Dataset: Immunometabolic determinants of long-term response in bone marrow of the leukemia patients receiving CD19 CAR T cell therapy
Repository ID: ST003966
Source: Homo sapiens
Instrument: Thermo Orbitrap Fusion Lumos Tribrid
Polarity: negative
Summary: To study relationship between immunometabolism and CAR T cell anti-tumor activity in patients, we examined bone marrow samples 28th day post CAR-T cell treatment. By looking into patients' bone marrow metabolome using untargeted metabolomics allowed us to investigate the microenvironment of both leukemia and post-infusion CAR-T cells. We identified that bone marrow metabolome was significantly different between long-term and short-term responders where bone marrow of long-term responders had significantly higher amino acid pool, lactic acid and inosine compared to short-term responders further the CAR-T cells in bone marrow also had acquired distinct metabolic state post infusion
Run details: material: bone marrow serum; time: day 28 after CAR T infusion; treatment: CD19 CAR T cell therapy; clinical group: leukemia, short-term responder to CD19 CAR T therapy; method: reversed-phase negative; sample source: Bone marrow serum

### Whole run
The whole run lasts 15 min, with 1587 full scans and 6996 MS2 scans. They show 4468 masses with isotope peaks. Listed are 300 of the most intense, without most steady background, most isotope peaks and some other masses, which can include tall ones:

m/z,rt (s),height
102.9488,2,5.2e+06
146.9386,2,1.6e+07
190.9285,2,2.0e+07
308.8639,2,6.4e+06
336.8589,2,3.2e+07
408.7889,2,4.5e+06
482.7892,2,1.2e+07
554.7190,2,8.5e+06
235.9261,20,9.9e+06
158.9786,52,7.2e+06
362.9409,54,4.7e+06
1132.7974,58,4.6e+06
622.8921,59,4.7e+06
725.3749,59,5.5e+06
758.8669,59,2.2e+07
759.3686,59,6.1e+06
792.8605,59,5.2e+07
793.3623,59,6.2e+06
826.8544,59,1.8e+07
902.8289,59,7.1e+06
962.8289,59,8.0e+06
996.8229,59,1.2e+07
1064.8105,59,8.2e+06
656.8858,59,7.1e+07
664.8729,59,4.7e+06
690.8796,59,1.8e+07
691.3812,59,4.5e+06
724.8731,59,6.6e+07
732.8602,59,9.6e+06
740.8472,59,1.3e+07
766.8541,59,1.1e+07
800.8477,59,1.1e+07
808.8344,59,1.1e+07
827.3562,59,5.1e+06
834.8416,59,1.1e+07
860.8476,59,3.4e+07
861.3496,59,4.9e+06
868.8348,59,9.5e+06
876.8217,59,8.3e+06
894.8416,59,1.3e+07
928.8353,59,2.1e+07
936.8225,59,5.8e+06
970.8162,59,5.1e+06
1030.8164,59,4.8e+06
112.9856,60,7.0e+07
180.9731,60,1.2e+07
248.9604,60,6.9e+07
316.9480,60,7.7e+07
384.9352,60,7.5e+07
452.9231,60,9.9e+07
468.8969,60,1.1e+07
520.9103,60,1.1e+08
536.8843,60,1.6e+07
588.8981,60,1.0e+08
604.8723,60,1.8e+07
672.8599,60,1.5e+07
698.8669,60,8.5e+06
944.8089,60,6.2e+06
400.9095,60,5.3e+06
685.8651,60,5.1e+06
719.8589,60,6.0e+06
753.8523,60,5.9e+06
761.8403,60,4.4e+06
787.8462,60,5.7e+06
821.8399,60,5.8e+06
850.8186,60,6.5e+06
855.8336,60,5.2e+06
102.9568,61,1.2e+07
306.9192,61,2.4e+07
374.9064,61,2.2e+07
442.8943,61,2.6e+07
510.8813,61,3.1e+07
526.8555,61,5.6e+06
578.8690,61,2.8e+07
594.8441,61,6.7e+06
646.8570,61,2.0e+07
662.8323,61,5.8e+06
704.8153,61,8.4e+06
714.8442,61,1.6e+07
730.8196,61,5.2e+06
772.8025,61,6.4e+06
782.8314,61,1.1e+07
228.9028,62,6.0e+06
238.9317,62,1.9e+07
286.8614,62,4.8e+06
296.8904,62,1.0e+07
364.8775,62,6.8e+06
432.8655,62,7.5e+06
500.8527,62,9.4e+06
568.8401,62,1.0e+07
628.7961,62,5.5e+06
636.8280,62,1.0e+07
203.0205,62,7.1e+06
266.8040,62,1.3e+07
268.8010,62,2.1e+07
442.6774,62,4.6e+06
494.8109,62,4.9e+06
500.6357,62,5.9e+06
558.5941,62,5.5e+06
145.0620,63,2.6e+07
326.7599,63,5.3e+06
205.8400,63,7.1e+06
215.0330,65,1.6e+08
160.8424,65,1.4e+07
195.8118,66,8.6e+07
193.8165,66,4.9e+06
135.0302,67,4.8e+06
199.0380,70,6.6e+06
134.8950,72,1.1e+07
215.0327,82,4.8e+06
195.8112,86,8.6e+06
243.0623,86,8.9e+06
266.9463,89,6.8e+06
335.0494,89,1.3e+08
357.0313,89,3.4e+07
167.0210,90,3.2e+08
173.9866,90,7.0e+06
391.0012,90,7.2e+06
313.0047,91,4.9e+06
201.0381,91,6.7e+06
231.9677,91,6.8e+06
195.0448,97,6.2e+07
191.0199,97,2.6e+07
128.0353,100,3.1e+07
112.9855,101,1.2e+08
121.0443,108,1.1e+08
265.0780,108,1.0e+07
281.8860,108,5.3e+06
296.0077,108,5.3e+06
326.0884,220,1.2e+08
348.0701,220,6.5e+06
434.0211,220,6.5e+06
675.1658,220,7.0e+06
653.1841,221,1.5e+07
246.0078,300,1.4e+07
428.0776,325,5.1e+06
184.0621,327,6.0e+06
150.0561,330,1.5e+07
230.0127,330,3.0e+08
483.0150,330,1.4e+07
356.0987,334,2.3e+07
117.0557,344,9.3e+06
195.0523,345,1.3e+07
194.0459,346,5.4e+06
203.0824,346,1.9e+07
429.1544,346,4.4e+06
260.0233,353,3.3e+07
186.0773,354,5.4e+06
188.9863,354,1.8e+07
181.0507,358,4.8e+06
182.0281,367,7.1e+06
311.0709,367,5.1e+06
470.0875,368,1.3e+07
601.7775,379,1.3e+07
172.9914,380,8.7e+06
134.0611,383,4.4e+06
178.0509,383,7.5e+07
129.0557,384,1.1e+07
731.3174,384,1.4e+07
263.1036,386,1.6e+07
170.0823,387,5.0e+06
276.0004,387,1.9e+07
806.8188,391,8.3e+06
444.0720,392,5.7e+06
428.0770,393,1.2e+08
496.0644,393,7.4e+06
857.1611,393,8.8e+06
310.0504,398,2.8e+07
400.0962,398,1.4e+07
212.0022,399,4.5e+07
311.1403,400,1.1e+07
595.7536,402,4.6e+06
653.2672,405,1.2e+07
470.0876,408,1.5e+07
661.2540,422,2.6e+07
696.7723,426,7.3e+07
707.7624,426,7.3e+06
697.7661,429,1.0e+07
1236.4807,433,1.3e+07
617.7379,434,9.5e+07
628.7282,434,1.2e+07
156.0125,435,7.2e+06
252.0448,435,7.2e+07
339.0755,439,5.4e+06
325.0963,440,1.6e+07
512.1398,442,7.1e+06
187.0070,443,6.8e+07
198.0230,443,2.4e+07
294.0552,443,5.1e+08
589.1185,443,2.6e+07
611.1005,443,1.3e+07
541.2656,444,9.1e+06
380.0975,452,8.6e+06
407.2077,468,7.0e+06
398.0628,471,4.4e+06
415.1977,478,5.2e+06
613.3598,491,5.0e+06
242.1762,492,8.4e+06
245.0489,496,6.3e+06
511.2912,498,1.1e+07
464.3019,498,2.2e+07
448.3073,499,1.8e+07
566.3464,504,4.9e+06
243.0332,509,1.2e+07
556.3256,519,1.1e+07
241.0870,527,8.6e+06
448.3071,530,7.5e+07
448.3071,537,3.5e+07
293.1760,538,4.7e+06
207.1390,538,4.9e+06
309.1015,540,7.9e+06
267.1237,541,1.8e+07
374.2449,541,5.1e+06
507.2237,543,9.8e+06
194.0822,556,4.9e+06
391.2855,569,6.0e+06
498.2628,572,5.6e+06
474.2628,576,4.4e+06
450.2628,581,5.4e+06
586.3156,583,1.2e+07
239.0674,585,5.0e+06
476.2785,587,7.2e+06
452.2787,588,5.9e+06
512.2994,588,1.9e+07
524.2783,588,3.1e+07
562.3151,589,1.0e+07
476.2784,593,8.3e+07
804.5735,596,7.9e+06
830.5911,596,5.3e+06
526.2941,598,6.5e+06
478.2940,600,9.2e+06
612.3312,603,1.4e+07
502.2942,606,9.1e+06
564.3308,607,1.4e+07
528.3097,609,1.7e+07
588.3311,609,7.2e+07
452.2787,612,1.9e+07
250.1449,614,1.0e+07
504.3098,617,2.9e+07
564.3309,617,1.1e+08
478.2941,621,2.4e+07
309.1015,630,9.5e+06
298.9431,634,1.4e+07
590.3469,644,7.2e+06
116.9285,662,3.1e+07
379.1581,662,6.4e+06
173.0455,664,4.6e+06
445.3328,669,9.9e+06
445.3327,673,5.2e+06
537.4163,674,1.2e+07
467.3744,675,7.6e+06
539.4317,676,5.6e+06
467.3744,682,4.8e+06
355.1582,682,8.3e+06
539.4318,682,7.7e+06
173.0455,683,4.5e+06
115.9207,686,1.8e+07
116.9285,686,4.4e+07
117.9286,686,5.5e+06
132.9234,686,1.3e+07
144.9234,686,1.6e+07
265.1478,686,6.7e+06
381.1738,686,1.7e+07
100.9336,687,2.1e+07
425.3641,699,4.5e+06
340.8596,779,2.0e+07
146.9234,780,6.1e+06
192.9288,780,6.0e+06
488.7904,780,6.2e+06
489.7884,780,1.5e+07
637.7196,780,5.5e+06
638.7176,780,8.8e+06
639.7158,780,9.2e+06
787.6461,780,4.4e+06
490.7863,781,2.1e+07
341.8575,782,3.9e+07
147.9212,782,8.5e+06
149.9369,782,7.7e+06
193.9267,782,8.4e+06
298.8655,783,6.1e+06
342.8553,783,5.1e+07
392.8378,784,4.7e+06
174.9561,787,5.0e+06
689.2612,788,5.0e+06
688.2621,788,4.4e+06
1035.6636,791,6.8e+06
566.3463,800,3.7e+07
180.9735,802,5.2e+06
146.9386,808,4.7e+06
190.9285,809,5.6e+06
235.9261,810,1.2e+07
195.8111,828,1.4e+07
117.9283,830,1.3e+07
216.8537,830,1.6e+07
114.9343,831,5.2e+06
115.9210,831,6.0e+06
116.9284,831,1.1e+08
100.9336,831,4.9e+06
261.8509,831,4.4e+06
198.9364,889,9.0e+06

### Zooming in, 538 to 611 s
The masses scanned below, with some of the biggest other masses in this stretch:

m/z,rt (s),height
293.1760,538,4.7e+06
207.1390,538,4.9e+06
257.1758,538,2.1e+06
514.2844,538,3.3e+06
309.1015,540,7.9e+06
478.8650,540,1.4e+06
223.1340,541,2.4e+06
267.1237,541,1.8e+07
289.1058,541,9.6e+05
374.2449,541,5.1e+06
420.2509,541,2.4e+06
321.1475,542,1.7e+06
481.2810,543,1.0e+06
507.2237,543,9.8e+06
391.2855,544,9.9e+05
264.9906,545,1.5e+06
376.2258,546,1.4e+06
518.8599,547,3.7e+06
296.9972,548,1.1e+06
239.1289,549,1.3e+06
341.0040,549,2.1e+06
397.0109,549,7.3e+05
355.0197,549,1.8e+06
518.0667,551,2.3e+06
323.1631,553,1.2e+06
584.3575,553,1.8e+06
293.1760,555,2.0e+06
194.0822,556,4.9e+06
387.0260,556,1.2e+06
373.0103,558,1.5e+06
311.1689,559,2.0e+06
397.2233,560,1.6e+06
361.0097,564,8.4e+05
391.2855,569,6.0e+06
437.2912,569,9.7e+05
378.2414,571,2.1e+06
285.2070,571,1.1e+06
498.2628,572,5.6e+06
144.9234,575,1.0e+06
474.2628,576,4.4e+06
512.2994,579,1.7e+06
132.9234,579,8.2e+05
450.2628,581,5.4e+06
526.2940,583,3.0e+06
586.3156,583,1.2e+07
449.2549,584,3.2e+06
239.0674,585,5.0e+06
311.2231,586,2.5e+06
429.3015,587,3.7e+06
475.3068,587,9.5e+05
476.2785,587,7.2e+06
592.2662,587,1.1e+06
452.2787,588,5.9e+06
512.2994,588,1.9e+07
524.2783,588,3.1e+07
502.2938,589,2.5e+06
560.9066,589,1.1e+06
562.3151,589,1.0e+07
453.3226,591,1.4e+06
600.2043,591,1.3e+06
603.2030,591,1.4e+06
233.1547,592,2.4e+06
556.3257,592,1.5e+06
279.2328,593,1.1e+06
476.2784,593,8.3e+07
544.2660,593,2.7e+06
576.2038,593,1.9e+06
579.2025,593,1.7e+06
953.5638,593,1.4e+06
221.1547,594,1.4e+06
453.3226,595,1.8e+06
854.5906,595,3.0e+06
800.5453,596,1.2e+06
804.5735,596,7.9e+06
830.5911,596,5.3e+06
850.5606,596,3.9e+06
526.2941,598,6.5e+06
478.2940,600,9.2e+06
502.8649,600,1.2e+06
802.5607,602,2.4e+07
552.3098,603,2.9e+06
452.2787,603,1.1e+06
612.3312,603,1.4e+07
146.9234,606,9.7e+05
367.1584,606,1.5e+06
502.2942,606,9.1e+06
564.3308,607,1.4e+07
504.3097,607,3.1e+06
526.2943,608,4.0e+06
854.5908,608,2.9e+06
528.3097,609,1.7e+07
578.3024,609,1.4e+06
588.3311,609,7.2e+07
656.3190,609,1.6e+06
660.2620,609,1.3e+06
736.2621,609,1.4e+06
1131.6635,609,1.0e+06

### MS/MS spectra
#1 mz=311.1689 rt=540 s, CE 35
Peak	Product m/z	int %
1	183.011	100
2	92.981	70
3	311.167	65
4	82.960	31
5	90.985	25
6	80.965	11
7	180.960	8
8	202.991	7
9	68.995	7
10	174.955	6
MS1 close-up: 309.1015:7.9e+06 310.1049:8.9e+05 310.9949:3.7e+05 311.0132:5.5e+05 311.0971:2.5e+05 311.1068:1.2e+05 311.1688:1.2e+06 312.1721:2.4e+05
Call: Ion formula probably C17H27O3S-. Confidence 0.58. The spectrum may be mixed.
Fragment ions: 80.965: HO3S- | 90.985: C2H3O2S- | 183.011: C8H7O3S- | 311.167: C17H27O3S- (precursor)

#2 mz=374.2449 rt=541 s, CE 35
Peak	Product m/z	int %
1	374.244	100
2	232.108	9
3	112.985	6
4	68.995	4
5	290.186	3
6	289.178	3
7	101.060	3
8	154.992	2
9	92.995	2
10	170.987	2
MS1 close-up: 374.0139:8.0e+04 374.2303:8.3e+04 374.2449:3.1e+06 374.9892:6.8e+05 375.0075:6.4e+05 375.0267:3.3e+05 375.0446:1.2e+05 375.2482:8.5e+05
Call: Ion formula probably C21H32N3O3-.

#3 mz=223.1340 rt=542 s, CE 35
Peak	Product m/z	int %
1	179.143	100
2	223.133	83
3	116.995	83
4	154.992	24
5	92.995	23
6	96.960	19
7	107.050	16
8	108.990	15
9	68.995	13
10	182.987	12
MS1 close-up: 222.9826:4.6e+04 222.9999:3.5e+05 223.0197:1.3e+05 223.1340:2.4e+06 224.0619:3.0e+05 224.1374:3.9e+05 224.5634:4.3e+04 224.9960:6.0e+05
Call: C13H19O3-; most likely C13H20O3 as [M-H]-. No structure assigned.

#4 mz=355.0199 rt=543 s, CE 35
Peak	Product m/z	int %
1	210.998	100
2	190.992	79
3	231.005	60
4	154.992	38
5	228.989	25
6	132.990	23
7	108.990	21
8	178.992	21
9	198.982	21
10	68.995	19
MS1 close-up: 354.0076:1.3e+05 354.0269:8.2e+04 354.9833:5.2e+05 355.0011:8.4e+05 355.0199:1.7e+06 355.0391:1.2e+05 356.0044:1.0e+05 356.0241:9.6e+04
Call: No formula scored well. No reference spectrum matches.

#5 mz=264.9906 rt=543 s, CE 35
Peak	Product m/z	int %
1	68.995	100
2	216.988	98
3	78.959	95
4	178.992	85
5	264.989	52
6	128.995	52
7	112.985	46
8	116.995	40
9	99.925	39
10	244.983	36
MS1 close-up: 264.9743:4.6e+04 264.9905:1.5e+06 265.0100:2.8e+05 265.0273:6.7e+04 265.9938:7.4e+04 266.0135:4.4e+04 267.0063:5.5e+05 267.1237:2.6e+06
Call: Mass differences fit HF to 244.983. No formula scored well. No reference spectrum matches.

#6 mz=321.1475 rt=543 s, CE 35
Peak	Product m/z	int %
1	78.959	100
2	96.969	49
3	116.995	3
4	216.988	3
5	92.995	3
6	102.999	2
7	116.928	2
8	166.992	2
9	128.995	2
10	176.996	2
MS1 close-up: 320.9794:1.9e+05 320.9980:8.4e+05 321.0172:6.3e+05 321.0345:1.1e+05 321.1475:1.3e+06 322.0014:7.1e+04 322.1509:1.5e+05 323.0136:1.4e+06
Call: Formula candidates: C14H26O6P- 0.79. The first would be C14H27O6P as [M-H]-. If C14H26O6P-: fragments: 96.969 H2O4P-, 78.959 O3P-. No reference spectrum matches. The spectrum may be mixed.

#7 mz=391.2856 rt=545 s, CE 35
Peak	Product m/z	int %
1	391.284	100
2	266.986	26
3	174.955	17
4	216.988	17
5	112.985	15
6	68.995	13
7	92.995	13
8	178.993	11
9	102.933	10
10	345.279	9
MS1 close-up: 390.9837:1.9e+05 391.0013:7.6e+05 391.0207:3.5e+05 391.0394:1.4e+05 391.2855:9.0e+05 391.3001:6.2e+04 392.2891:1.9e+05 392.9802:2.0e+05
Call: Ion formula probably C24H39O4-. Much of the strong signal is not assigned to this ion. The spectrum may be mixed.

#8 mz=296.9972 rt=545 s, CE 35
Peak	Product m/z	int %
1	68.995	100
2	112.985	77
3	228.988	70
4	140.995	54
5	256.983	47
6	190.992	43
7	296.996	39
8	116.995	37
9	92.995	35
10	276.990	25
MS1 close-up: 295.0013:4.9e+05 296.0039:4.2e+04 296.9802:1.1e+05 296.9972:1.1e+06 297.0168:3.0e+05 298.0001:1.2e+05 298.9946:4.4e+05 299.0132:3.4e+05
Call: Mass differences fit HF to 276.990. No formula scored well. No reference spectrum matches.

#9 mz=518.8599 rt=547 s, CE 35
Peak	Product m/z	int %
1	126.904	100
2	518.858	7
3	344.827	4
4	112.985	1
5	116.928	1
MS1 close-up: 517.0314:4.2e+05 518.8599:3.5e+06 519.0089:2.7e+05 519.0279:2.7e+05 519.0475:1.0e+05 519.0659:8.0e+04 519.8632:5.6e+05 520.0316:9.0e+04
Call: Likely inorganic or metal-containing ion. Confidence 0.65.

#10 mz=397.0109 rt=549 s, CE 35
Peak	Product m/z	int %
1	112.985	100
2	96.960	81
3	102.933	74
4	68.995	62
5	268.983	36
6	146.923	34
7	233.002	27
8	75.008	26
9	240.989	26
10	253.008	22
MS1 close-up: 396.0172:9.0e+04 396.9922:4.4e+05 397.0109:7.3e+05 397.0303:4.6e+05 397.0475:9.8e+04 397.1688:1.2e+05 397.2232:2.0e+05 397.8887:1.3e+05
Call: No formula scored well. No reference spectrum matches. The spectrum may be mixed.

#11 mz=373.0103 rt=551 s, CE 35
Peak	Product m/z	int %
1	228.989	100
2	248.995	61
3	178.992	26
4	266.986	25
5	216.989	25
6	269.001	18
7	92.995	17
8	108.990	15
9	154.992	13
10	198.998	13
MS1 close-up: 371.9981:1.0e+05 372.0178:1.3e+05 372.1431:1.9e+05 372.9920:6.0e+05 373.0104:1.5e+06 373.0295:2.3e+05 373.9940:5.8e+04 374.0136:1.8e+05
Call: Formula candidates: C16H9ClF3O5- 0.19. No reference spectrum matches.

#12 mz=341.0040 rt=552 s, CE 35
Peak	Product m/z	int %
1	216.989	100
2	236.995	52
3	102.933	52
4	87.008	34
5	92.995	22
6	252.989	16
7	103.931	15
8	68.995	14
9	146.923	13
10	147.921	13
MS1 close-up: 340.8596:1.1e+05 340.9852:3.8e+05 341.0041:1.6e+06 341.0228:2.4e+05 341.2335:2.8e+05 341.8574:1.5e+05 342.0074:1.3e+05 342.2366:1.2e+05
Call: No formula scored well. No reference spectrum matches.

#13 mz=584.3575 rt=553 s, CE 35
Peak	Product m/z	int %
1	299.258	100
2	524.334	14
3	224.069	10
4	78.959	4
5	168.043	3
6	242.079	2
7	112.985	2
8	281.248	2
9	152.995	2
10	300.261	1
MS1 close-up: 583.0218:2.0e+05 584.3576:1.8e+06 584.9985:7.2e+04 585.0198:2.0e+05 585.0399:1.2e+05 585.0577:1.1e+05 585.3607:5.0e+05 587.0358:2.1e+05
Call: Tentatively the lipid LPC 18:0;O (C26H54NO8P, [M+HCOO]-). Confidence 0.83.
Fragment ions: 78.959: O3P- | 224.069: C7H15NO5P- | 299.258: C18H35O3-

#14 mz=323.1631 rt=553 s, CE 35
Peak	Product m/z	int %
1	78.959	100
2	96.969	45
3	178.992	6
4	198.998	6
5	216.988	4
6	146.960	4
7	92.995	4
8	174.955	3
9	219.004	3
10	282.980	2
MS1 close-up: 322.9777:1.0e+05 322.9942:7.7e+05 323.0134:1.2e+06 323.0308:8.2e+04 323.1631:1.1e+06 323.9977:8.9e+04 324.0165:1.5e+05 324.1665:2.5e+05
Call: C14H28O6P-; most likely C14H29O6P as [M-H]-. No structure assigned. Confidence 0.98.
Fragment ions: 78.959: O3P- | 96.969: H2O4P-

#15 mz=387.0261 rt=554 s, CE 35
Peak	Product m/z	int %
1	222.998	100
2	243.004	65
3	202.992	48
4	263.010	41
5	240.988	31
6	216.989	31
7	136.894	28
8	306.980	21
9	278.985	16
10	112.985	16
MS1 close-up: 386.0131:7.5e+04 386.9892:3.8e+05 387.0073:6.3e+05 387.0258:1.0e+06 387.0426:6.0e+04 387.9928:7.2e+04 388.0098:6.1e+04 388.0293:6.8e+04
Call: No formula scored well. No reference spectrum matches. The spectrum may be mixed.

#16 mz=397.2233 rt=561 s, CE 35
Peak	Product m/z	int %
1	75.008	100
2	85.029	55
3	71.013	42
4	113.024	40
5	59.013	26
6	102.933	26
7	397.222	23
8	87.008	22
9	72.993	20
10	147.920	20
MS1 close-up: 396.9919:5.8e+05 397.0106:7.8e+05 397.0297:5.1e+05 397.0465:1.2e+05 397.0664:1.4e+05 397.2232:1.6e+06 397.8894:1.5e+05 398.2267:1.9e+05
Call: C21H33O7-; most likely C21H34O7 as [M-H]-. No structure assigned. Confidence 0.94.
Possible structures for C21H34O7 [M-H]- (probability): 0.16 CC1=CC(OC2OC(C(=O)O)C(O)C(O)C2O)C2C(C)CCC(C(C)C)C2C1 | 0.08 CC(C)=CCCC(C)=CCCC(C)=CCOC1OC(C(=O)O)C(O)C(O)C1O | 0.76 none of these
Fragment ions: 59.013: C2H3O2- | 71.013: C3H3O2- | 72.993: C2HO3- | 75.008: C2H3O3- | 85.029: C4H5O2- | 87.008: C3H3O3- | 113.024: C5H5O3- | 397.222: C21H33O7- (precursor)

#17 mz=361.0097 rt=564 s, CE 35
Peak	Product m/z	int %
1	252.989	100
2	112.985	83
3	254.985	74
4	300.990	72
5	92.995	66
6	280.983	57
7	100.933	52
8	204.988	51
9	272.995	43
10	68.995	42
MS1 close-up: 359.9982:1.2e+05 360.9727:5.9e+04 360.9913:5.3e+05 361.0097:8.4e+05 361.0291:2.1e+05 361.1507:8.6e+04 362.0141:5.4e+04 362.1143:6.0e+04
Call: Formula candidates: C15H9ClF3O5- 0.27. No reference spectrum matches. The spectrum may be mixed.

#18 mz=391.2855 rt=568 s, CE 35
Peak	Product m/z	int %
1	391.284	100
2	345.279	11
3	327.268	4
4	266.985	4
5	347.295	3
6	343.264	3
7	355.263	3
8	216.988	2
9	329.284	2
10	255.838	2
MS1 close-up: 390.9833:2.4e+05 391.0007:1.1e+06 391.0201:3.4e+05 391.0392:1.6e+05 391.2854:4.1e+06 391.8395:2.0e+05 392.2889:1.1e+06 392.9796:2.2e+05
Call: Composition C24H39O4-; not identified further. Confidence 1.00.
Fragment ions: 327.268: C23H35O- | 329.284: C23H37O- | 345.279: C23H37O2- | 347.295: C23H39O2- | 355.263: C24H35O2- | 391.284: C24H39O4- (precursor)

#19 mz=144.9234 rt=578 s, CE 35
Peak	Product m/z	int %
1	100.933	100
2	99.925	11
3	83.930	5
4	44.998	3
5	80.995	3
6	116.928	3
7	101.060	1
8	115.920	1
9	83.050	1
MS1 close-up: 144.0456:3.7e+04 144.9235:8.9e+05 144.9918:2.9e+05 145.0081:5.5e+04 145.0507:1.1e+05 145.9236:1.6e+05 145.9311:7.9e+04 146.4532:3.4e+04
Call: Likely inorganic or metal-containing ion. Confidence 0.80.

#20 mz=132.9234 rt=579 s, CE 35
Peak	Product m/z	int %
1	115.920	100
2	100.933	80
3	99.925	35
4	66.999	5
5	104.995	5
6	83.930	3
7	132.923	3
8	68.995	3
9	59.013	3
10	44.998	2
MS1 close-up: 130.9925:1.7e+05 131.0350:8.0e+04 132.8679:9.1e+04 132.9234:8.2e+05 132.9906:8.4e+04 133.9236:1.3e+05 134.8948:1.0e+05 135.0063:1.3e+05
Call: Likely inorganic or metal-containing ion. Confidence 0.80.

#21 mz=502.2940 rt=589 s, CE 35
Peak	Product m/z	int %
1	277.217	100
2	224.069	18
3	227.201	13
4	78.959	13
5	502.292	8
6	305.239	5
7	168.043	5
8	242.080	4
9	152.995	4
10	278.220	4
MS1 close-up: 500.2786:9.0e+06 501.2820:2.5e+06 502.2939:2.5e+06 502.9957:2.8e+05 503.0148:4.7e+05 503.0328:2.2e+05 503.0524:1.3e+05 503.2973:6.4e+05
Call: C25H45NO7P-; most likely C25H46NO7P as [M-H]-. No structure assigned. Confidence 0.97.
Possible structures for C25H46NO7P [M-H]- (probability): 0.43 CCC=CCC=CCC=CCCCCCCCC(=O)OCC(O)COP(=O)(O)OCCN(C)C | 0.57 none of these
Fragment ions: 78.959: O3P- | 152.995: C3H6O5P- | 168.043: C4H11NO4P- | 224.069: C7H15NO5P- | 227.201: C14H27O2- | 242.080: C7H17NO6P- | 277.217: C18H29O2- | 502.292: C25H45NO7P- (precursor)

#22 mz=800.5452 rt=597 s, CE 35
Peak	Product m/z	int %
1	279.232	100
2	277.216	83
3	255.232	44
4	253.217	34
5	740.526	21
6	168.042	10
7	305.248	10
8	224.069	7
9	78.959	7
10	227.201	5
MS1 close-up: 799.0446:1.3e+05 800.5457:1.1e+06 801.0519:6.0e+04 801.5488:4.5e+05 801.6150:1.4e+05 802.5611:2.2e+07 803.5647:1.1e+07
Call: C43H79NO10P-; most likely C42H78NO8P as [M+HCOO]-. No structure assigned. Confidence 0.98.
Fragment ions: 78.959: O3P- | 168.042: C4H11NO4P- | 224.069: C7H15NO5P- | 253.217: C16H29O2- | 255.232: C16H31O2- | 277.216: C18H29O2- | 279.232: C18H31O2- | 305.248: C20H33O2-

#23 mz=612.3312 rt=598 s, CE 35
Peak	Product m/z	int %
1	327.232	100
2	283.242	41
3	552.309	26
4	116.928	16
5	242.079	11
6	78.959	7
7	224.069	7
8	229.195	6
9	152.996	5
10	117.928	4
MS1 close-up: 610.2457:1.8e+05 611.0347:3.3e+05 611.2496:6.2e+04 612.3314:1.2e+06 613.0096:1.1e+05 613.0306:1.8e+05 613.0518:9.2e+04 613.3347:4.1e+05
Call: lysophosphatidylcholine; LPC 22:6; C30H50NO7P; [M+HCOO]-.
Fragment ions: 78.959: O3P- | 152.996: C3H6O5P- | 224.069: C7H15NO5P- | 229.195: C17H25- | 242.079: C7H17NO6P- | 283.242: C21H31-

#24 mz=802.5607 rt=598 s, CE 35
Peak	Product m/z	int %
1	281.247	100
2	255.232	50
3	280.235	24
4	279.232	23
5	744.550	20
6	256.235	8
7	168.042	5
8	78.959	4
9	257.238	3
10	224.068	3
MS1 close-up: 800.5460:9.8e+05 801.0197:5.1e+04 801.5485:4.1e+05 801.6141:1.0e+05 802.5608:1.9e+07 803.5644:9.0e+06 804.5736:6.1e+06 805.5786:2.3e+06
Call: C43H81NO10P-; most likely C42H80NO8P as [M+HCOO]-. No structure assigned. Confidence 0.93. Likely class: Glycerophospholipids.
Fragment ions: 168.042: C4H11NO4P- | 255.232: C16H31O2- | 279.232: C18H31O2- | 281.247: C18H33O2- | 744.550: C41H79NO8P-

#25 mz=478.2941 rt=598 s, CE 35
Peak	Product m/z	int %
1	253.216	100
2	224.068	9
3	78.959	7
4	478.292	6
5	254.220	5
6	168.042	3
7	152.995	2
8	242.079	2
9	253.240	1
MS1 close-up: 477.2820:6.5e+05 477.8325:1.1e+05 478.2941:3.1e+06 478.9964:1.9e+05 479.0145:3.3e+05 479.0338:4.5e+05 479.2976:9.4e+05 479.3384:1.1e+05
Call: C23H45NO7P-; most likely C23H46NO7P as [M-H]-. No structure assigned. Confidence 0.99.
Possible structures for C23H46NO7P [M-H]- (probability): 0.15 CCCCCCC=CCCCCCCCC(=O)OCC(O)COP(=O)(O)OCCN(C)C (in silico) | 0.85 none of these
Fragment ions: 78.959: O3P- | 224.068: C7H15NO5P- | 253.216: C16H29O2- | 478.292: C23H45NO7P- (precursor)

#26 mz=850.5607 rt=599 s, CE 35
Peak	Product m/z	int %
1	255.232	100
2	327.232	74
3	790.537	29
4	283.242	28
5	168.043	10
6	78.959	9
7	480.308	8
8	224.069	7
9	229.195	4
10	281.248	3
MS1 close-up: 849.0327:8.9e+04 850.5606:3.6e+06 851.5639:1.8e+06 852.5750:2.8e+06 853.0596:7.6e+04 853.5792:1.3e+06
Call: [M+HCOO]- of PC 16:0_22:6, C46H80NO8P (rule-based lipid annotation).
Fragment ions: 78.959: O3P- | 168.043: C4H11NO4P- | 224.069: C7H15NO5P- | 229.195: C17H25- | 255.232: C16H31O2- | 283.242: C21H31- | 480.308: C30H42NO4- | 790.537: C45H77NO8P-

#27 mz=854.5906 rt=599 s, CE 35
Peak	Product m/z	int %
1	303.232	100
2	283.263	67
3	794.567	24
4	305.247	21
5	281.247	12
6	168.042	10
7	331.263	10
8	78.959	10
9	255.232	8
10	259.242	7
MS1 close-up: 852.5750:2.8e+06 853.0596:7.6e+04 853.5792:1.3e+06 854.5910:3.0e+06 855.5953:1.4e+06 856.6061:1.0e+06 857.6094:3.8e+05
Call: phosphatidylcholine; PC 18:0_20:4; C46H84NO8P; [M+HCOO]-.
Fragment ions: 78.959: O3P- | 168.042: C4H11NO4P- | 255.232: C16H31O2- | 259.242: C19H31- | 281.247: C18H33O2- | 283.263: C18H35O2- | 303.232: C20H31O2- | 305.247: C20H33O2- | 331.263: C22H35O2- | 794.567: C45H81NO8P-

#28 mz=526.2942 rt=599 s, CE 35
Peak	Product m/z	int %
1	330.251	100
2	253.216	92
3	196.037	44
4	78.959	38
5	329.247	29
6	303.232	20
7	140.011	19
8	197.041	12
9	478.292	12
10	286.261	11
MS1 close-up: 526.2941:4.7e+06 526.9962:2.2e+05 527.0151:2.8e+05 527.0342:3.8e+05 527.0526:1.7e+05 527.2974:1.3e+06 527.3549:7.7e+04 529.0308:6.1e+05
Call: LPE 22:5, C27H46NO7P, [M-H]-; lysophosphatidylethanolamine by its class-specific fragments.
Fragment ions: 78.959: O3P- | 140.011: C2H7NO4P- | 196.037: C5H11NO5P- | 253.216: C16H29O2- | 303.232: C20H31O2- | 329.247: C22H33O2-

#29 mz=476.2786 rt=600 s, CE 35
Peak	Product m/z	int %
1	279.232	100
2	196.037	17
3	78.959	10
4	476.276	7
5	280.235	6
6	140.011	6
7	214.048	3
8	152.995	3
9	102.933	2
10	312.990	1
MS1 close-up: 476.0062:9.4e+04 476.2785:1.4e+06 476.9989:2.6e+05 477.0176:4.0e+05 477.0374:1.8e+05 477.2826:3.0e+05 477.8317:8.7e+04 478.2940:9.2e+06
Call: [M-H]- of LPE 18:2, C23H44NO7P (rule-based lipid annotation).
Fragment ions: 78.959: O3P- | 140.011: C2H7NO4P- | 196.037: C5H11NO5P- | 279.232: C18H31O2- | 476.276: C23H43NO7P- (precursor)

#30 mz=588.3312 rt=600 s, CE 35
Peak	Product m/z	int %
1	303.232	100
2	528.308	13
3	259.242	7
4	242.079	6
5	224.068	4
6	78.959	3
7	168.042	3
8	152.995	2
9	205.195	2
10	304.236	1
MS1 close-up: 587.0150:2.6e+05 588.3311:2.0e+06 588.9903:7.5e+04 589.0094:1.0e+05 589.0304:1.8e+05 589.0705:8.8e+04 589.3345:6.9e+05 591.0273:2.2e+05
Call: LPC 20:4, C28H50NO7P, [M+HCOO]-; lysophosphatidylcholine by its class-specific fragments.
Fragment ions: 242.079: C7H17NO6P- | 259.242: C19H31- | 303.232: C20H31O2- | 528.308: C27H47NO7P-

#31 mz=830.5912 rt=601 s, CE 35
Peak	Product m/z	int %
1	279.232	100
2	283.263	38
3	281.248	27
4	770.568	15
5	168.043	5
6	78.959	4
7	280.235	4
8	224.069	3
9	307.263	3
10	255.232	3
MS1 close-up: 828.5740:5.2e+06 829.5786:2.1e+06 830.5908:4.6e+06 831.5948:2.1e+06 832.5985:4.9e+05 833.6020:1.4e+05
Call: Lipid: PC 36:2 (C44H84NO8P, [M+HCOO]-). Sum composition; the individual chains are not resolved.
Fragment ions: 78.959: O3P- | 168.043: C4H11NO4P- | 279.232: C18H31O2- | 281.248: C18H33O2- | 283.263: C18H35O2- | 770.568: C43H81NO8P-

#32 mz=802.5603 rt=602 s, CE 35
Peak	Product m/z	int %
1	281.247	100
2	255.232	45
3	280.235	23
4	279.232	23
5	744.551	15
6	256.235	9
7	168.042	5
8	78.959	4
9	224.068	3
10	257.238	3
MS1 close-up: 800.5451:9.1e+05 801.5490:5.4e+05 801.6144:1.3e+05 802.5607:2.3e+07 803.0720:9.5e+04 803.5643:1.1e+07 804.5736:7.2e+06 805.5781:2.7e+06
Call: C43H81NO10P-; most likely C42H80NO8P as [M+HCOO]-. No structure assigned. Confidence 0.93. Likely class: Glycerophospholipids.
Fragment ions: 168.042: C4H11NO4P- | 255.232: C16H31O2- | 279.232: C18H31O2- | 281.247: C18H33O2- | 744.551: C41H79NO8P-

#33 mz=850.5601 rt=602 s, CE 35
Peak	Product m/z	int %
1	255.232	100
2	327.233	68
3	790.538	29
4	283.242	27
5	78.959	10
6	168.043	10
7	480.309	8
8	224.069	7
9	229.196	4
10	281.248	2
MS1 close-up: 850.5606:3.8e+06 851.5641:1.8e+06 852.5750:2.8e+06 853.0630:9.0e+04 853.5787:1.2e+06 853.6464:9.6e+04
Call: phosphatidylcholine; PC 16:0_22:6; C46H80NO8P; [M+HCOO]-.
Fragment ions: 78.959: O3P- | 168.043: C4H11NO4P- | 224.069: C7H15NO5P- | 229.196: C17H25- | 255.232: C16H31O2- | 283.242: C21H31- | 480.309: C30H42NO4-

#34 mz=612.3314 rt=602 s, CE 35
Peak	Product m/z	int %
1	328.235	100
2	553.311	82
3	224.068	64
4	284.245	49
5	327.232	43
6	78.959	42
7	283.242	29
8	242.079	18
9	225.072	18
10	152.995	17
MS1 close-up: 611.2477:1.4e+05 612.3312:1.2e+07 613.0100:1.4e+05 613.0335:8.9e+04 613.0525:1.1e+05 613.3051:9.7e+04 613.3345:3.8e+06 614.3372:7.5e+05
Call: Level 3: LPC 22:6 | C30H50NO7P | [M+HCOO]-.
Fragment ions: 78.959: O3P- | 152.995: C3H6O5P- | 224.068: C7H15NO5P- | 242.079: C7H17NO6P- | 283.242: C21H31- | 327.232: C22H31O2-

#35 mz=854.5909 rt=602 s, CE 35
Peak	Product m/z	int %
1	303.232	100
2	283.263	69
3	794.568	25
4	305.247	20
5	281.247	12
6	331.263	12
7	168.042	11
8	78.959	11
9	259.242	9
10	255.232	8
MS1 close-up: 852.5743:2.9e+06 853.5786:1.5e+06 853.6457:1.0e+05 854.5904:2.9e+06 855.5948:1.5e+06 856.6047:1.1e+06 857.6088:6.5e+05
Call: [M+HCOO]- of PC 18:0_20:4, C46H84NO8P (rule-based lipid annotation).
Fragment ions: 78.959: O3P- | 168.042: C4H11NO4P- | 255.232: C16H31O2- | 259.242: C19H31- | 281.247: C18H33O2- | 283.263: C18H35O2- | 303.232: C20H31O2- | 305.247: C20H33O2- | 331.263: C22H35O2- | 794.568: C45H81NO8P-

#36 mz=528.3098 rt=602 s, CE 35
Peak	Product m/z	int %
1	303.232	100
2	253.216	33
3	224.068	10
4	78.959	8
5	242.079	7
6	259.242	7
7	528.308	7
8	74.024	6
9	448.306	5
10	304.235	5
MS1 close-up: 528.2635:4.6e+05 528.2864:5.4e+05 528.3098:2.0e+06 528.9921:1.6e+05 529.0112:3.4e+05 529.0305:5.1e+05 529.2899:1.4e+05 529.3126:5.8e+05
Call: Comes out with scan 30, whose fragments include this mass, so it may be a piece formed before the scan. Without that clue: C27H47NO7P-; most likely C27H48NO7P as [M-H]-. No structure assigned. Confidence 0.95.
Fragment ions: 74.024: C2H4NO2- | 78.959: O3P- | 224.068: C7H15NO5P- | 242.079: C7H17NO6P- | 253.216: C16H29O2- | 259.242: C19H31- | 303.232: C20H31O2- | 528.308: C27H47NO7P- (precursor)

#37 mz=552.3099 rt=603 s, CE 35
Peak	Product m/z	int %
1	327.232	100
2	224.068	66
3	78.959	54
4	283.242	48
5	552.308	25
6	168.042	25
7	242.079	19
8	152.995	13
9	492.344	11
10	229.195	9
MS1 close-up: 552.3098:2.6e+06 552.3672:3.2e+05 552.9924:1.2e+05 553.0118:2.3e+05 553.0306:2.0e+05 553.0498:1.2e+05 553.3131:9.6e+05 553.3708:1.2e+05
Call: Composition C29H47NO7P-; not identified further. Confidence 0.97. Likely class: Glycerophospholipids.
Fragment ions: 78.959: O3P- | 152.995: C3H6O5P- | 168.042: C4H11NO4P- | 224.068: C7H15NO5P- | 229.195: C17H25- | 242.079: C7H17NO6P- | 283.242: C21H31- | 327.232: C22H31O2- | 552.308: C29H47NO7P- (precursor)

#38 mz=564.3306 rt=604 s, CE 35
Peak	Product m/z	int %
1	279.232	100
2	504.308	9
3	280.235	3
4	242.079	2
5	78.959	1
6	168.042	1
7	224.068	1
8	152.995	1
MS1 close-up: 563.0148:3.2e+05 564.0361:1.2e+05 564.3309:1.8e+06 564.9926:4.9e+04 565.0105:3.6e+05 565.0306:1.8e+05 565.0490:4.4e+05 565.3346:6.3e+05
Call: Lipid: LPC 18:2 (C26H50NO7P, [M+HCOO]-).
Fragment ions: 279.232: C18H31O2- | 504.308: C25H47NO7P-

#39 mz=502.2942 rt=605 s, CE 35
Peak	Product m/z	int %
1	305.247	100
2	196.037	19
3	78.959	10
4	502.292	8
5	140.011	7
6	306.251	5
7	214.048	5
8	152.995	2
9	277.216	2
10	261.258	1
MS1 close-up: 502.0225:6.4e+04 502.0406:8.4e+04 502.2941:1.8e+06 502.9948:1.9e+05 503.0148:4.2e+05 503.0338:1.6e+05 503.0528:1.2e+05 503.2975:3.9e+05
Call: Level 3: LPE 20:3 | C25H46NO7P | [M-H]-.
Fragment ions: 78.959: O3P- | 140.011: C2H7NO4P- | 196.037: C5H11NO5P- | 214.048: C5H13NO6P- | 305.247: C20H33O2- | 502.292: C25H45NO7P- (precursor)

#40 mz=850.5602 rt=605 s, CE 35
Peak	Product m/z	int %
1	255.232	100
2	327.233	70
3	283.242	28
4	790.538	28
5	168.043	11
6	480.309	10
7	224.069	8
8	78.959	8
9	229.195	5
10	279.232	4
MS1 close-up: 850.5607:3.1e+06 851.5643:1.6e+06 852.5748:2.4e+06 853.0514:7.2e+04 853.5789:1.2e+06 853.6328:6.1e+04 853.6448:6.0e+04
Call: phosphatidylcholine; PC 16:0_22:6; C46H80NO8P; [M+HCOO]-.
Fragment ions: 78.959: O3P- | 168.043: C4H11NO4P- | 224.069: C7H15NO5P- | 229.195: C17H25- | 255.232: C16H31O2- | 279.232: C18H31O2- | 283.242: C21H31- | 480.309: C30H42NO4-

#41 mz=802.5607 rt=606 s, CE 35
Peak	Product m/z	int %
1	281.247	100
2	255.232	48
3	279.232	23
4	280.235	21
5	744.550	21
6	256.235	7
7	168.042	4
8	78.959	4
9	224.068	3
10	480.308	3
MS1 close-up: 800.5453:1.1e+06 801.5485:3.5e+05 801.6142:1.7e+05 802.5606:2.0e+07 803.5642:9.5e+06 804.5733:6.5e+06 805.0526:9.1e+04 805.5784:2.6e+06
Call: C43H81NO10P-; most likely C42H80NO8P as [M+HCOO]-. No structure assigned. Confidence 0.93. Likely class: Glycerophospholipids.
Fragment ions: 168.042: C4H11NO4P- | 255.232: C16H31O2- | 279.232: C18H31O2- | 281.247: C18H33O2- | 744.550: C41H79NO8P-

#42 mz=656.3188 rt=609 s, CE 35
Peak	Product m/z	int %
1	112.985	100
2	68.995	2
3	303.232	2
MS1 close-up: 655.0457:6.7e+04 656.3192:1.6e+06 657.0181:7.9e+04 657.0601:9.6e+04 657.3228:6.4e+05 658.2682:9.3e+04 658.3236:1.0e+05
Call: Comes out with scan 30, and together they fit one molecule, C28H50NO7P, as [M+HCOO]- there and [M+HCOO+HCOONa]- here. That would make the ion C30H52NNaO11P-.
Fragment ions: 112.985: C2H2NaO4-

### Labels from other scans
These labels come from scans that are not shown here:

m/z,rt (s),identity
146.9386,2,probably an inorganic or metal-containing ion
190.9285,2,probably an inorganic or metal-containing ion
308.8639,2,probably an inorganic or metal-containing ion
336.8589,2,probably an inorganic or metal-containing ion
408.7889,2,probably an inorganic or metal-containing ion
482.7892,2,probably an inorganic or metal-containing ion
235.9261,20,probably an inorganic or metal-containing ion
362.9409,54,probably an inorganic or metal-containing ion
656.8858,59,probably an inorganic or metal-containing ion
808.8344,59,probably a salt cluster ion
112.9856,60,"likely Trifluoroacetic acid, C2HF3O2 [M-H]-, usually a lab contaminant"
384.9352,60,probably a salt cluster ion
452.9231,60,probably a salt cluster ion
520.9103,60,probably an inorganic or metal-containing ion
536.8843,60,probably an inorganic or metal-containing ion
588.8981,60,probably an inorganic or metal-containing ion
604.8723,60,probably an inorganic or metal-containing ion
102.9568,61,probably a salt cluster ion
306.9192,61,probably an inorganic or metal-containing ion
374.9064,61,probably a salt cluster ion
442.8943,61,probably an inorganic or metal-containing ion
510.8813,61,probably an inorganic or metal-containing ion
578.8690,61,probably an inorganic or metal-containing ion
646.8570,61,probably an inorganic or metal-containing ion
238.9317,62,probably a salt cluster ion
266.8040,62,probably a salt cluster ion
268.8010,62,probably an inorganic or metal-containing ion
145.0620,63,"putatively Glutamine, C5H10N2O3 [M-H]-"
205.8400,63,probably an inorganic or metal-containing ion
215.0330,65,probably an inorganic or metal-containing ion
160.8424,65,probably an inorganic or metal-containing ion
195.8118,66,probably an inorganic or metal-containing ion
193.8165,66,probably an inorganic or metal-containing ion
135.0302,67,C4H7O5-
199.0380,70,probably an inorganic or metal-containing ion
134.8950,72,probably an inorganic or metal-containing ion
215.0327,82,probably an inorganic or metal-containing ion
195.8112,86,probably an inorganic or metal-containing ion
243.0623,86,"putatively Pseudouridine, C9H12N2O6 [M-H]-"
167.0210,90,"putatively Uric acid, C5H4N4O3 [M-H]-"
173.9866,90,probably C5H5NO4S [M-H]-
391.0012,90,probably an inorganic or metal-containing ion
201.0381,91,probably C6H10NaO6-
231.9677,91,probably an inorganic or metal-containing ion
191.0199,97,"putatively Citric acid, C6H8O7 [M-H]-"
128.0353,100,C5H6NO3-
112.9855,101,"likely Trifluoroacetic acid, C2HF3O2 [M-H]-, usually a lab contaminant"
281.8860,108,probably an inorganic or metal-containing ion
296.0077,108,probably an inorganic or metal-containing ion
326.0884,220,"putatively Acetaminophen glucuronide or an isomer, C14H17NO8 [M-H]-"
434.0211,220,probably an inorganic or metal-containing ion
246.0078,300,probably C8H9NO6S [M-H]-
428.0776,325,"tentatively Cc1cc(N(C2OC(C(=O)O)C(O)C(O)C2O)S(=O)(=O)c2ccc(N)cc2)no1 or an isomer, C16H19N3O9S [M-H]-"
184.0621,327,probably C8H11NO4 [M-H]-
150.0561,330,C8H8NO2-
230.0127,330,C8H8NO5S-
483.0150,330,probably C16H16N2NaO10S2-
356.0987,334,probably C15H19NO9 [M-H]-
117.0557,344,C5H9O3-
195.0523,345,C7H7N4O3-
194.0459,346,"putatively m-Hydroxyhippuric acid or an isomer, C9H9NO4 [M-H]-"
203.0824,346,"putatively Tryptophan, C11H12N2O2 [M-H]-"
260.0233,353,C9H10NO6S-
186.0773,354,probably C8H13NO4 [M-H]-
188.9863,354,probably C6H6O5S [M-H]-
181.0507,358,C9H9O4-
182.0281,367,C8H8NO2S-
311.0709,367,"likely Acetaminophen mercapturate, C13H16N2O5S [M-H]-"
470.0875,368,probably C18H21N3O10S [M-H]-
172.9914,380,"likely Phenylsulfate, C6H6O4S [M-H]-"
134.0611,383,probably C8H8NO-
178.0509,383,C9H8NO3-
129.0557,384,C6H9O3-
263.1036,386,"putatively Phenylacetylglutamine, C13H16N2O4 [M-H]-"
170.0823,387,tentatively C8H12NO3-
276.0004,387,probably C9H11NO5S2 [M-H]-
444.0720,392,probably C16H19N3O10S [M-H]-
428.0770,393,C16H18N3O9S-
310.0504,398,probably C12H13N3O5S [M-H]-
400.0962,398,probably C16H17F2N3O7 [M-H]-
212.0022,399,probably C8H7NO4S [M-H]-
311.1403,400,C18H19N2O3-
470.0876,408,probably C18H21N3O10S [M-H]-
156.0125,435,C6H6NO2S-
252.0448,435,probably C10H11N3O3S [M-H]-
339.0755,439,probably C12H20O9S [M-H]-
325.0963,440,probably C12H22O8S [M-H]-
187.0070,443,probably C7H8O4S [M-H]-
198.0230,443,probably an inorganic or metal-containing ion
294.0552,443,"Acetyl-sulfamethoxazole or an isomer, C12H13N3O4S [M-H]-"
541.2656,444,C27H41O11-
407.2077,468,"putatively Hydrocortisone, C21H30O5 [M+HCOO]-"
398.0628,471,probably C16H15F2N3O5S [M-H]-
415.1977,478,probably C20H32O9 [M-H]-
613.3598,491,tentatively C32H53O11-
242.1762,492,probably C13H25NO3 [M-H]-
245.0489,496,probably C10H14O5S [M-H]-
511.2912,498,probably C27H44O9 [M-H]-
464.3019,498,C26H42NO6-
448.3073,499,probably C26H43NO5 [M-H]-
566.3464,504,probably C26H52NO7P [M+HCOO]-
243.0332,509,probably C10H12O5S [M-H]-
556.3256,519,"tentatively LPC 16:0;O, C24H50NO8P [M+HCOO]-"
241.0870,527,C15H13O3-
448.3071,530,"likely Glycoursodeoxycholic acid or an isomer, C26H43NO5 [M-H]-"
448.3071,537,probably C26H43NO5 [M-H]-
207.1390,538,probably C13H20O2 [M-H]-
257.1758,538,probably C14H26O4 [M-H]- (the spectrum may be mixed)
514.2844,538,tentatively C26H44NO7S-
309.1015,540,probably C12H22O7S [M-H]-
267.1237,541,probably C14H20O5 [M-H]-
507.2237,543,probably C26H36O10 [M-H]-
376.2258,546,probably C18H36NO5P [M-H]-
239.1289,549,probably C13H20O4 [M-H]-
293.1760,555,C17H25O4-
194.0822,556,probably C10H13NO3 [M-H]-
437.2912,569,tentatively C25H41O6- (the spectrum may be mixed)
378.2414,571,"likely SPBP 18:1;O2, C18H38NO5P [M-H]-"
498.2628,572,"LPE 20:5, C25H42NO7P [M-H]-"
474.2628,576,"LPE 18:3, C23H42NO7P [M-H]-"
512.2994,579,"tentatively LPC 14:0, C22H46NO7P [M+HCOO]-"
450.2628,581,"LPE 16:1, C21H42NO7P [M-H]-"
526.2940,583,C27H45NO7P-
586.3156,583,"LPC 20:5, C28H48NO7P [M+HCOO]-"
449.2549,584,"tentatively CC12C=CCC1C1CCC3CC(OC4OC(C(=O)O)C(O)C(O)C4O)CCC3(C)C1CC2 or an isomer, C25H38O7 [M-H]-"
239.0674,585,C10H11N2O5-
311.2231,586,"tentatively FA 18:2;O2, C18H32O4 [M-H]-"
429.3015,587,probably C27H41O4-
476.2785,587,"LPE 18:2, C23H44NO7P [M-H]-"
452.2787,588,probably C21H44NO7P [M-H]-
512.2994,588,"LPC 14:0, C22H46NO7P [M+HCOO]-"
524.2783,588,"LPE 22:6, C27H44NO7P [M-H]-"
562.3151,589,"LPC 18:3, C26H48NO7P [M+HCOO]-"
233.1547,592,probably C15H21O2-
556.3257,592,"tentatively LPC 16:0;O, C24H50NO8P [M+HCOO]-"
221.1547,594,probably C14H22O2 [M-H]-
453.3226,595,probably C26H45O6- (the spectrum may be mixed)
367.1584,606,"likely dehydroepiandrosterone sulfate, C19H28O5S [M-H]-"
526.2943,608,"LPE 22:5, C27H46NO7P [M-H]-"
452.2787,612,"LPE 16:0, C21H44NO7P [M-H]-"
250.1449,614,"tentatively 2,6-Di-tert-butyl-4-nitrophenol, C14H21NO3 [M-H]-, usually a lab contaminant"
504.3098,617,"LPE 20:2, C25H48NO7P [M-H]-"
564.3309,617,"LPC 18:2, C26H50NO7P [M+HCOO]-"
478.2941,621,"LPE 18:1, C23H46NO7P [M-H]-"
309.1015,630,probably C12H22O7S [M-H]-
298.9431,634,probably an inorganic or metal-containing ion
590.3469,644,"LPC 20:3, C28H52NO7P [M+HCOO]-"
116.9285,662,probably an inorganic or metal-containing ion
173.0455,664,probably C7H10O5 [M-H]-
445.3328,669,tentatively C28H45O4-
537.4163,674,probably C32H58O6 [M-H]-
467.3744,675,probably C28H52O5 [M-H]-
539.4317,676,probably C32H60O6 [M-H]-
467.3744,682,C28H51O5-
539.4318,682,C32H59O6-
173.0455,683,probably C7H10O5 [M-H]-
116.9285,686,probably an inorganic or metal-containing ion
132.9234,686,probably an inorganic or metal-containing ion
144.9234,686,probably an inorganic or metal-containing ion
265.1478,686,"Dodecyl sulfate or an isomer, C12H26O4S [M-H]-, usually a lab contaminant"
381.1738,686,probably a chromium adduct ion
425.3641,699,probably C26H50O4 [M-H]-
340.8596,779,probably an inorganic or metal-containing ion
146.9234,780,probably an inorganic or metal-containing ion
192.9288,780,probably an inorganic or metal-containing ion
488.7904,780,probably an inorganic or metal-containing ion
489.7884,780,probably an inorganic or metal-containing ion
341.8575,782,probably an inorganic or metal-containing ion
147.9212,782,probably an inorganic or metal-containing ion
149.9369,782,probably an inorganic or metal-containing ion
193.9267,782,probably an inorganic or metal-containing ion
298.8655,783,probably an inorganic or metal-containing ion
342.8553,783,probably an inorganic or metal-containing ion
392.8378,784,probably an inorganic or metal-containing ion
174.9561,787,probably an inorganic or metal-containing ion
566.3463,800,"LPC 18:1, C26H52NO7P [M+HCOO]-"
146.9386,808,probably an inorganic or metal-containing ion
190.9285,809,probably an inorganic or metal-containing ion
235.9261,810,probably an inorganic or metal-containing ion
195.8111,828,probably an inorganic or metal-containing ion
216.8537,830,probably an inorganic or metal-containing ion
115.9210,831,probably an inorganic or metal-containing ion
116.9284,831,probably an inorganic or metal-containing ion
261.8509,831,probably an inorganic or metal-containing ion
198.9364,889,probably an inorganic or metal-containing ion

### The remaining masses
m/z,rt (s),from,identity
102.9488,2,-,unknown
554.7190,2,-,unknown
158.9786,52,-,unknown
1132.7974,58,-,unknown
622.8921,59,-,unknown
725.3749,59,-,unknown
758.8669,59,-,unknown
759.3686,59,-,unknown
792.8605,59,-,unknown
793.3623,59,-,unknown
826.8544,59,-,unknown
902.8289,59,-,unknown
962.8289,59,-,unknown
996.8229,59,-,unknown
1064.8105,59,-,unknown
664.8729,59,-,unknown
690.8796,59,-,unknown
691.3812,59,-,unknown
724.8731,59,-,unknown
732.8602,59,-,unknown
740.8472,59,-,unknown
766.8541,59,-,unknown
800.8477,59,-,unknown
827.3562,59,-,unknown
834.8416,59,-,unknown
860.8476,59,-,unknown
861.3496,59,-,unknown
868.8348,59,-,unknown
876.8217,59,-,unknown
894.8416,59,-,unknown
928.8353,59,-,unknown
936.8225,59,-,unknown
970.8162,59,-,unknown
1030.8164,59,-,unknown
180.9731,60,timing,"probably [M-H+HCOONa]- of the molecule that gives 112.9856 (likely Trifluoroacetic acid), usually a lab contaminant"
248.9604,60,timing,"probably [2M+Na-2H]- of the molecule that gives 112.9856 (likely Trifluoroacetic acid), usually a lab contaminant"
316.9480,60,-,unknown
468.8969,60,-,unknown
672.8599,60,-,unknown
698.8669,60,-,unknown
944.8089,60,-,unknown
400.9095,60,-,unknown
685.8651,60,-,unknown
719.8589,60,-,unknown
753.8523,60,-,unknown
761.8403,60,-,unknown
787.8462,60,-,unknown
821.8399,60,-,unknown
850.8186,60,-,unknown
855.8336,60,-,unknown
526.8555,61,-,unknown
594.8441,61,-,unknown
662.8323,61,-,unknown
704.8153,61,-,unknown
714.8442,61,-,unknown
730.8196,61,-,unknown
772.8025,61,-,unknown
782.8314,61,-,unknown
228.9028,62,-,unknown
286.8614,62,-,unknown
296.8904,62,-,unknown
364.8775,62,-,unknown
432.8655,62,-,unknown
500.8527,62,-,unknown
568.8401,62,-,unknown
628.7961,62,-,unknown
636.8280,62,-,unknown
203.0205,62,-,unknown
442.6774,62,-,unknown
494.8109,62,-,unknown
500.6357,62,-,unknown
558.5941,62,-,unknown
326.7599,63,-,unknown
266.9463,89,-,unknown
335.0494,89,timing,probably [2M-H]- of the molecule that gives 167.0210 (putatively Uric acid)
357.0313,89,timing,probably [2M+Na-2H]- of the molecule that gives 167.0210 (putatively Uric acid)
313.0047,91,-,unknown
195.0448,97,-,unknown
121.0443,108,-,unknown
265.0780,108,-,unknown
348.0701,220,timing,probably [M+Na-2H]- of the molecule that gives 326.0884 (putatively Acetaminophen glucuronide or an isomer)
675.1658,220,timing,probably [2M+Na-2H]- of the molecule that gives 326.0884 (putatively Acetaminophen glucuronide or an isomer)
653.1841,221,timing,probably [2M-H]- of the molecule that gives 326.0884 (putatively Acetaminophen glucuronide or an isomer)
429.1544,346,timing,probably [2M+Na-2H]- of the molecule that gives 203.0824 (putatively Tryptophan)
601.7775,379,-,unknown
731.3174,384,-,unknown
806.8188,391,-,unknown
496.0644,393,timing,probably [M-H+HCOONa]- of the molecule that gives 428.0770 (C16H19N3O9S)
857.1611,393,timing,probably [2M-H]- of the molecule that gives 428.0770 (C16H19N3O9S)
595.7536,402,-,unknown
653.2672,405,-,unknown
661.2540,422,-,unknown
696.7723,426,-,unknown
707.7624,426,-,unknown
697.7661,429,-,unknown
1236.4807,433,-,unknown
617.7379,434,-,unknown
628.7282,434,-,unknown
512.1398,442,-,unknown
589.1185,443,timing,probably [2M-H]- of the molecule that gives 294.0552 (Acetyl-sulfamethoxazole or an isomer)
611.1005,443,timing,probably [2M+Na-2H]- of the molecule that gives 294.0552 (Acetyl-sulfamethoxazole or an isomer)
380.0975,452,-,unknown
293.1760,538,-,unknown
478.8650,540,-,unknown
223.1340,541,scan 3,probably C13H20O3 [M-H]-
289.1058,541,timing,probably [M+Na-2H]- of the molecule that gives 267.1237 (C14H20O5)
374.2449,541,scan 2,tentatively C21H32N3O3-
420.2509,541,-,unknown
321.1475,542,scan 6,unknown
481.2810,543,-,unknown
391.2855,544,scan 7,tentatively C24H39O4- (the spectrum may be mixed)
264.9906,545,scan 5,unknown
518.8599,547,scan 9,probably an inorganic or metal-containing ion
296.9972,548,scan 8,unknown
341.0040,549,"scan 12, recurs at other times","unknown (perhaps background, or a peak's tail)"
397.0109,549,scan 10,unknown
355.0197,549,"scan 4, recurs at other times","unknown (perhaps background, or a peak's tail)"
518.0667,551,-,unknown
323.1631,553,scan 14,probably C14H29O6P [M-H]-
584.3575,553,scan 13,"tentatively LPC 18:0;O, C26H54NO8P [M+HCOO]-"
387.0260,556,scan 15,unknown
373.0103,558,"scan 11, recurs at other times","unknown (perhaps background, or a peak's tail)"
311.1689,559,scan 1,tentatively C17H27O3S- (the spectrum may be mixed)
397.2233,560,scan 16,probably C21H34O7 [M-H]-
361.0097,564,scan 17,unknown
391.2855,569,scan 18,C24H39O4-
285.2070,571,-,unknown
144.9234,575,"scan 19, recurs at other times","probably an inorganic or metal-containing ion (perhaps background, or a peak's tail)"
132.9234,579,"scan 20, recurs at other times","probably an inorganic or metal-containing ion (perhaps background, or a peak's tail)"
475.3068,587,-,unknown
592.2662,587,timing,probably [M-H+HCOONa]- of the molecule that gives 524.2783 (LPE 22:6)
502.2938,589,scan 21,probably C25H46NO7P [M-H]-
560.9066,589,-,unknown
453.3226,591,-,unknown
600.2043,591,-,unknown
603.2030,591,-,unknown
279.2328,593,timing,probably an in-source fragment of the molecule that gives 830.5911 (PC 36:2)
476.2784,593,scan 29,"LPE 18:2, C23H44NO7P [M-H]-"
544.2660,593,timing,probably [M-H+HCOONa]- of the molecule that gives 476.2784 (LPE 18:2)
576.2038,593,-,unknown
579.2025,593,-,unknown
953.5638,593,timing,probably [2M-H]- of the molecule that gives 476.2784 (LPE 18:2)
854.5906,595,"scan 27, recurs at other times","PC 18:0_20:4, C46H84NO8P [M+HCOO]- (perhaps background, or a peak's tail)"
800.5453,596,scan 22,probably C42H78NO8P [M+HCOO]-
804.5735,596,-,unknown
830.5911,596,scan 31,"PC 36:2, C44H84NO8P [M+HCOO]-"
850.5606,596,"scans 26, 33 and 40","PC 16:0_22:6, C46H80NO8P [M+HCOO]-"
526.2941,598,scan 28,"LPE 22:5, C27H46NO7P [M-H]-"
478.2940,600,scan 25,probably C23H46NO7P [M-H]-
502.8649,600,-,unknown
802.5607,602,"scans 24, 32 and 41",probably C42H80NO8P [M+HCOO]-
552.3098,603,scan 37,C29H47NO7P-
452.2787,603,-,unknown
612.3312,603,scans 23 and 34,"LPC 22:6, C30H50NO7P [M+HCOO]-"
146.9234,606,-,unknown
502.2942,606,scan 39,"LPE 20:3, C25H46NO7P [M-H]-"
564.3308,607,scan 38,"LPC 18:2, C26H50NO7P [M+HCOO]-"
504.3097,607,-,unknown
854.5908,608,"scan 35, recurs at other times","PC 18:0_20:4, C46H84NO8P [M+HCOO]- (perhaps background, or a peak's tail)"
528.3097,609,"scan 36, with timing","C27H47NO7P-, probably an in-source fragment of the molecule that gives 588.3311 (LPC 20:4)"
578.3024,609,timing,probably [M+Cl]- of the molecule that gives 588.3311 (LPC 20:4)
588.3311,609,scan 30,"LPC 20:4, C28H50NO7P [M+HCOO]-"
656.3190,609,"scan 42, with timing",probably [M+HCOO+HCOONa]- of the molecule that gives 588.3311 (LPC 20:4)
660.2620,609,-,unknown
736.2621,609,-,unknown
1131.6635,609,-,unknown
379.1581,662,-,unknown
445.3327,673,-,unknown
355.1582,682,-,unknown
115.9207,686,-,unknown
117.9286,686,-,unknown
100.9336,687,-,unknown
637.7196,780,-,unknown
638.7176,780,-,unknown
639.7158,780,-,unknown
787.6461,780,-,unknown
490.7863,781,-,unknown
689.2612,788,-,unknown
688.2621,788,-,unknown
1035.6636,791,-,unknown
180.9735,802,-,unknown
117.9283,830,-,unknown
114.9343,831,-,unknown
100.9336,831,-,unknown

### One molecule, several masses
- At 60 s, 3 masses probably come from one molecule, likely Trifluoroacetic acid (C2HF3O2), usually a lab contaminant: 112.9856 [M-H]-, 180.9731 [M-H+HCOONa]- and 248.9604 [2M+Na-2H]-.
- At 90 s, 3 masses probably come from one molecule, putatively Uric acid (C5H4N4O3): 167.0210 [M-H]-, 335.0494 [2M-H]- and 357.0313 [2M+Na-2H]-.
- At 220 s, 4 masses probably come from one molecule, putatively Acetaminophen glucuronide or an isomer (C14H17NO8): 326.0884 [M-H]-, 348.0701 [M+Na-2H]-, 653.1841 [2M-H]- and 675.1658 [2M+Na-2H]-.
- At 346 s, 2 masses probably come from one molecule, putatively Tryptophan (C11H12N2O2): 203.0824 [M-H]- and 429.1544 [2M+Na-2H]-.
- At 393 s, 3 masses probably come from one molecule, C16H19N3O9S: 428.0770 [M-H]-, 496.0644 [M-H+HCOONa]- and 857.1611 [2M-H]-.
- At 443 s, 3 masses probably come from one molecule, Acetyl-sulfamethoxazole or an isomer (C12H13N3O4S): 294.0552 [M-H]-, 589.1185 [2M-H]- and 611.1005 [2M+Na-2H]-.
- At 541 s, 2 masses probably come from one molecule, C14H20O5: 267.1237 [M-H]- and 289.1058 [M+Na-2H]-.
- At 588 s, 2 masses probably come from one molecule, LPE 22:6 (C27H44NO7P): 524.2783 [M-H]- and 592.2662 [M-H+HCOONa]-.
- At 593 s, 3 masses probably come from one molecule, LPE 18:2 (C23H44NO7P): 476.2784 [M-H]-, 544.2660 [M-H+HCOONa]- and 953.5638 [2M-H]-.
- At 596 s, 2 masses probably come from one molecule, PC 36:2 (C44H84NO8P): 830.5911 [M+HCOO]- and 279.2328 fragment.
- At 609 s, 4 masses probably come from one molecule, LPC 20:4 (C28H50NO7P): 588.3311 [M+HCOO]-, 578.3024 [M+Cl]-, 656.3190 [M+HCOO+HCOONa]- and 528.3097 fragment.